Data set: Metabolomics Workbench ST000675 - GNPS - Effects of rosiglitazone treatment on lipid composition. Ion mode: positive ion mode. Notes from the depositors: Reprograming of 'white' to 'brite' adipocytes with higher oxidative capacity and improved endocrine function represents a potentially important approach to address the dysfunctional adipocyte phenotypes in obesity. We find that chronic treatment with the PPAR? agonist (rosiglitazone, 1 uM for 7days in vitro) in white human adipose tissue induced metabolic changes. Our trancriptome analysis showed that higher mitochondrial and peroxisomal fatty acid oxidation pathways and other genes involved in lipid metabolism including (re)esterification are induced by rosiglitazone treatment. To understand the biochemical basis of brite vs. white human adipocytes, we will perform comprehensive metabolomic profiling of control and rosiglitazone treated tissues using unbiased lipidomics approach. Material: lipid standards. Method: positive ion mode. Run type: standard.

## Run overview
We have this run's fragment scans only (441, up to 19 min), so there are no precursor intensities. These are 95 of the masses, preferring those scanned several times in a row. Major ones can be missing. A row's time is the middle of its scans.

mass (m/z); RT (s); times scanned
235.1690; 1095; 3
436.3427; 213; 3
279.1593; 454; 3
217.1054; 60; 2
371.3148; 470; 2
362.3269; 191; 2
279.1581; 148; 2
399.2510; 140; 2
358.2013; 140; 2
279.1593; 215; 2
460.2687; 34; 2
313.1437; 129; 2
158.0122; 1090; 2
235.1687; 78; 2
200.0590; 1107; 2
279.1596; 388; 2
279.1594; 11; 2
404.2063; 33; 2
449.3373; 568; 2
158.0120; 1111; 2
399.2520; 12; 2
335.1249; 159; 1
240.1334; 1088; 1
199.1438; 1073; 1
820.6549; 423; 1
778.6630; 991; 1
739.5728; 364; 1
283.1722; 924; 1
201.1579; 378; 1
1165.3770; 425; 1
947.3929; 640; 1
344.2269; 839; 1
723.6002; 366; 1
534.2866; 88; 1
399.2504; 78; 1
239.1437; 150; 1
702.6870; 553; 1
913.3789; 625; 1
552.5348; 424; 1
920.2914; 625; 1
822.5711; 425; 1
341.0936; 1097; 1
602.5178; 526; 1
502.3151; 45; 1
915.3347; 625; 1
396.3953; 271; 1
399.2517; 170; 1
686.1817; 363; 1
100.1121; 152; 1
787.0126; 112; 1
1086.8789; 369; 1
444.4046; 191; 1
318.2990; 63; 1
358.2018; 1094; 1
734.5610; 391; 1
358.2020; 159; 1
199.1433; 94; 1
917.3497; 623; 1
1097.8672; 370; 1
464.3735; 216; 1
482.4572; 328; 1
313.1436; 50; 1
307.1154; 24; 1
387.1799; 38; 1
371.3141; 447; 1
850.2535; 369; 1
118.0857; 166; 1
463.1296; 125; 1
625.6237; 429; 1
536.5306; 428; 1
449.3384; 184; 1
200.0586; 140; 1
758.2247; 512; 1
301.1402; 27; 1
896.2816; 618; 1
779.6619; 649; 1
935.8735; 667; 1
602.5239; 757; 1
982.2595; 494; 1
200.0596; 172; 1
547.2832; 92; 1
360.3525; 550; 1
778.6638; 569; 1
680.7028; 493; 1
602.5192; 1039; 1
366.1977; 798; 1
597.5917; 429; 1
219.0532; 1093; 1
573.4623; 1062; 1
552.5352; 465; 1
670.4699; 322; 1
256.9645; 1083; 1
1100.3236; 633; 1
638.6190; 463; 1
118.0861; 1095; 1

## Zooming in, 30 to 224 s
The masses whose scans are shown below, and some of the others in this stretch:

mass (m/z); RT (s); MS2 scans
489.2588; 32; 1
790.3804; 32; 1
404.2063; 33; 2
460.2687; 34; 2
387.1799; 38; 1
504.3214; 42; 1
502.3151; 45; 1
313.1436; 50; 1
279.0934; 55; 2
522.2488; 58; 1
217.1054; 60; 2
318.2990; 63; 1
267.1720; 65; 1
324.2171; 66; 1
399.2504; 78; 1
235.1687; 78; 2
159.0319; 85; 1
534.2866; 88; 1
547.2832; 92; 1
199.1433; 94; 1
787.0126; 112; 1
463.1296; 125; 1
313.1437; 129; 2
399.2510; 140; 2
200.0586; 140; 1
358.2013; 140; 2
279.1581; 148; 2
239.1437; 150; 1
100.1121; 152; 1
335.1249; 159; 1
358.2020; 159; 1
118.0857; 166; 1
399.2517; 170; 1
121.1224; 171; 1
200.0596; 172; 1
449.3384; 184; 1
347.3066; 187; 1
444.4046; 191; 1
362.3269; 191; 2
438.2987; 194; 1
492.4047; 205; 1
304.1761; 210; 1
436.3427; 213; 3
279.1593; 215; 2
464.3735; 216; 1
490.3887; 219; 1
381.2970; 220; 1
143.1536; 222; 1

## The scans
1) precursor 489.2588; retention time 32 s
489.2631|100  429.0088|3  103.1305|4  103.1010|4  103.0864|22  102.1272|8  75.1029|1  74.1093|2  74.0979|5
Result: By mass alone: 103.0864 C4H11N2O+, 102.1272 C6H16N+, 74.0979 C4H12N+.

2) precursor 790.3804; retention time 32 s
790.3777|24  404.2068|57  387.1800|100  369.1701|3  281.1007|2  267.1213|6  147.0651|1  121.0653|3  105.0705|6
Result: Likely formula C22H26O6 ([2M+NH4]+, ion C44H56NO12+). Another ion of the same compound would help confirm this. (p = 0.76).
Peaks:
- 790.3777 C44H56NO12+ (precursor)
- 404.2068 C22H30NO6+
- 387.1800 C22H27O6+
- 267.1213 C14H19O5+
- 105.0705 C8H9+

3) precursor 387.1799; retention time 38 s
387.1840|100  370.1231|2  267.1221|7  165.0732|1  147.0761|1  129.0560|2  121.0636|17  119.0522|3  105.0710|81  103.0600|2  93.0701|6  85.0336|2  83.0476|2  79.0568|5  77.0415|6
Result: Likely formula C22H26O6 ([M+H]+, ion C22H27O6+). (p = 0.90).
Candidates for C22H26O6 [M+H]+, with the chance of each:
- Cc1ccc(C2OC3COC(c4ccc(C)cc4)OC3C(C(O)CO)O2)cc1, p=51%
- Cc1ccc(C2OCC(C3OC(c4ccc(C)cc4)OC3C(O)CO)O2)cc1, p=5%
- Cc1ccc(C2OCC(C(O)C(O)C3COC(c4ccc(C)cc4)O3)O2)cc1, p=4%
- something else, p=40%
Peaks:
- 387.1840 C22H27O6+ (precursor)
- 267.1221 C14H19O5+ (C8H8O lost)
- 121.0636 C8H9O+
- 105.0710 C8H9+
- 93.0701 C7H9+

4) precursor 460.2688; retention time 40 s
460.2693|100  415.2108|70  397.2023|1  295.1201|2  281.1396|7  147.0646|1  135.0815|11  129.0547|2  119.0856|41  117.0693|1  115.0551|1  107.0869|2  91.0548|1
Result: Best ion formula, uncertain: C26H38NO6+. (p = 0.59).
Peaks:
- 460.2693 C26H38NO6+ (precursor)
- 415.2108 C24H31O6+ (C2H7N lost)
- 281.1396 C15H21O5+ (C11H17NO lost)
- 135.0815 C9H11O+
- 119.0856 C9H11+

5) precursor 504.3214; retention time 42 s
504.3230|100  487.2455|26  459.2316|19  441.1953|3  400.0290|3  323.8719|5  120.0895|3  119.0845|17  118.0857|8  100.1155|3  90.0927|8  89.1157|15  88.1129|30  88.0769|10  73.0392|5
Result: By mass alone: 118.0857 C5H12NO2+, 90.0927 C4H12NO+, 88.1129 C5H14N+, 88.0769 C4H10NO+, 73.0392 C2H5N2O+.

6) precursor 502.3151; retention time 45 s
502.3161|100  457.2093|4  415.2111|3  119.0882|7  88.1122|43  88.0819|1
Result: Formula candidates: C26H48NO6S+ 0.13. By mass alone: 88.1122 C5H14N+.

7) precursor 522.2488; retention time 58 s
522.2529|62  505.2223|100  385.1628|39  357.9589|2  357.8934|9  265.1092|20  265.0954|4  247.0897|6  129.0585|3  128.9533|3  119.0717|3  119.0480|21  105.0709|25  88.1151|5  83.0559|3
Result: Formula candidates: C30H36NO7+ 0.44; C27H40NO7S+ 0.26. Precursor loses NH3 to 505.2223.

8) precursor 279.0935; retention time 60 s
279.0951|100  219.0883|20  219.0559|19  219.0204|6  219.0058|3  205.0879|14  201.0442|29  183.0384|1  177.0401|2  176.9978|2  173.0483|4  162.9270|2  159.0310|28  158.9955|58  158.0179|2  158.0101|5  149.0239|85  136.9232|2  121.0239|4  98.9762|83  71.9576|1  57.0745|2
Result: Best ion formula, uncertain: C18H16OP+. This spectrum alone may not be enough to confirm it. Some main peaks are unassigned, so the spectrum may be mixed.

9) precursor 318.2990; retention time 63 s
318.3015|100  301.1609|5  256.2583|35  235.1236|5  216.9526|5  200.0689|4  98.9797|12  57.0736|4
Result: Best ion formula, uncertain: C18H40NO3+. This scan alone may not settle the call.

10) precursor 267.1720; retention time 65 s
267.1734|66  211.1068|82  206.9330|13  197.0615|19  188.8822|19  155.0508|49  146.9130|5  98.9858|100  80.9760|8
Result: Ion formula C12H28O4P+; adduct and structure open. This scan alone may not settle the call. Some main peaks are unassigned, so the spectrum may be mixed.

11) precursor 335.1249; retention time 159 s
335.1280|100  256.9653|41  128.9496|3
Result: Ion formula C19H20NaO4+; adduct and structure open. Another ion of the same compound would help confirm this.

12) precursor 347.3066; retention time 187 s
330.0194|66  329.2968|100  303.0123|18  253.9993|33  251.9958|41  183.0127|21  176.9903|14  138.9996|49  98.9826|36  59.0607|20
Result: Precursor loses H2O to 329.2968. By mass alone: 59.0607 C2H7N2+.

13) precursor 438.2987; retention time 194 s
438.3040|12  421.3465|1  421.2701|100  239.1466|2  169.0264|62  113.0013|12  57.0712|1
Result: Formula candidates: C21H45NO6P+ 0.54. Assuming C21H45NO6P+: fragments: 421.2701 C21H42O6P+, 169.0264 C4H10O5P+, 113.0013 CH6O4P+. Precursor loses NH3 to 421.2701.

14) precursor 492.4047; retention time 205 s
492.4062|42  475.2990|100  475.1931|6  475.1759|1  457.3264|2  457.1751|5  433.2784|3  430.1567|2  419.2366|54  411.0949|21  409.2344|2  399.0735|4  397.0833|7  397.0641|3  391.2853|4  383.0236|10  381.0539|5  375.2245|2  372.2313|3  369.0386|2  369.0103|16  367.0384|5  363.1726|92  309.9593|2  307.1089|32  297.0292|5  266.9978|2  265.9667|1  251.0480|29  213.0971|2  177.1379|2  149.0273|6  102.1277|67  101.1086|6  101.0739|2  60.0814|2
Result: Best ion formula, uncertain: C30H54NO4+. This spectrum alone may not be enough to confirm it. Some main peaks are unassigned, so the spectrum may be mixed.

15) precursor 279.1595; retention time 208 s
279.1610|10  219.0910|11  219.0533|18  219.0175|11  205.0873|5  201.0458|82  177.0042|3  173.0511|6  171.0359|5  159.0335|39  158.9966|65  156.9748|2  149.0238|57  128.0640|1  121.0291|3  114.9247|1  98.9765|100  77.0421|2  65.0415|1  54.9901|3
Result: Likely calcium adduct ion: CaC13H28O2Na+. (p = 0.75)

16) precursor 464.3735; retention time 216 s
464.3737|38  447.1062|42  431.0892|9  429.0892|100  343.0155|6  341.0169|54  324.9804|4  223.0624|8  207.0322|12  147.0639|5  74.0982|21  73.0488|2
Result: Likely siloxane background ion. (p = 0.95)

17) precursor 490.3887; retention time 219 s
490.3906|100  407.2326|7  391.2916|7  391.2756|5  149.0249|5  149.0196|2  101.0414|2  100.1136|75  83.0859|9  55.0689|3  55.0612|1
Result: Likely formula C30H51NO4 ([M+H]+, ion C30H52NO4+). (p = 0.86).
Peaks:
- 490.3906 C30H52NO4+ (precursor)
- 149.0249 C8H5O3+
- 100.1136 C6H14N+
- 83.0859 C6H11+

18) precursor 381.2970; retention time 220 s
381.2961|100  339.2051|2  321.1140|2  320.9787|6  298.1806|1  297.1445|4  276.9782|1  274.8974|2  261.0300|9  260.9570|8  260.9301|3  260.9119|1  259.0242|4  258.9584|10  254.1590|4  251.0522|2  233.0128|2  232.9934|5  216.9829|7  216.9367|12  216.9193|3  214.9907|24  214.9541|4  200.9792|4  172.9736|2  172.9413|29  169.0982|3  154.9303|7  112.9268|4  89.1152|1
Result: Ion formula C21H42NaO4+; adduct and structure open. Another ion of the same compound would help confirm this.

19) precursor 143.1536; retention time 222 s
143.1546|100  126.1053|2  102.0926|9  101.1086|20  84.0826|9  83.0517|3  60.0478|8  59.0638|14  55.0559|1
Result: Likely formula C8H18N2 ([M+H]+, ion C8H19N2+).

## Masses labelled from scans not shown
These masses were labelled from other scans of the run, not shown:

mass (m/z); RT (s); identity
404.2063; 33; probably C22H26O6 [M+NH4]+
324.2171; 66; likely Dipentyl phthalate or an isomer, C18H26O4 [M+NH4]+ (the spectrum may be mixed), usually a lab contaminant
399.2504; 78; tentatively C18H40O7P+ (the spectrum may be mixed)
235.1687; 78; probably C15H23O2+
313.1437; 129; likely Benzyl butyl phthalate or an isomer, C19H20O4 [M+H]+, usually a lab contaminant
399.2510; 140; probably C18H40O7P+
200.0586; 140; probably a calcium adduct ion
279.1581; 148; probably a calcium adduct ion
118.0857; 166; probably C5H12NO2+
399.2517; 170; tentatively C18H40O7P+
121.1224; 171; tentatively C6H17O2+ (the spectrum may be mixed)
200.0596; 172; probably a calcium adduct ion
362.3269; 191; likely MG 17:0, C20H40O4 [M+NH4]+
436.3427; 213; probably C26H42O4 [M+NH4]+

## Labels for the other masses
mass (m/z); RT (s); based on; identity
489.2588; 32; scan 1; unknown
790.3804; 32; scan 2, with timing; probably [2M+NH4]+ of the molecule that gives 404.2063 (C22H26O6)
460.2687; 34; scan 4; tentatively C26H38NO6+
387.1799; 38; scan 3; probably C22H26O6 [M+H]+
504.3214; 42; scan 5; unknown
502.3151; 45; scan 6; unknown
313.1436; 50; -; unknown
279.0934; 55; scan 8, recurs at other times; tentatively C18H16OP+ (the spectrum may be mixed) (perhaps background, or a peak's tail)
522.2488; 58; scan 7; unknown
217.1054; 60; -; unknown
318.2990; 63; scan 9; tentatively C18H40NO3+
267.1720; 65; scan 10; probably C12H28O4P+ (the spectrum may be mixed)
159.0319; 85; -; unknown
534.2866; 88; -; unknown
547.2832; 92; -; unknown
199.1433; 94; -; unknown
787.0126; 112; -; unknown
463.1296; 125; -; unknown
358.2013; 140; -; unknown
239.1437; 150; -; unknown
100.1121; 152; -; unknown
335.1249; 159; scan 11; probably C19H20NaO4+
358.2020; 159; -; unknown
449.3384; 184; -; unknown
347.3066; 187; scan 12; unknown
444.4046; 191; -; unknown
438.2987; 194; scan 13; unknown
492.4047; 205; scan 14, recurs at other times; tentatively C30H54NO4+ (the spectrum may be mixed) (perhaps background, or a peak's tail)
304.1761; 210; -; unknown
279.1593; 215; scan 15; probably a calcium adduct ion
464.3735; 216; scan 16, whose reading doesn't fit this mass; unknown
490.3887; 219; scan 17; probably C30H51NO4 [M+H]+
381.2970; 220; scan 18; probably C21H42NaO4+
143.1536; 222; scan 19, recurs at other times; probably C8H18N2 [M+H]+ (perhaps background, or a peak's tail)

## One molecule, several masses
- At 33 s, 2 masses probably come from one molecule, C22H26O6: 404.2063 [M+NH4]+ and 790.3804 [2M+NH4]+.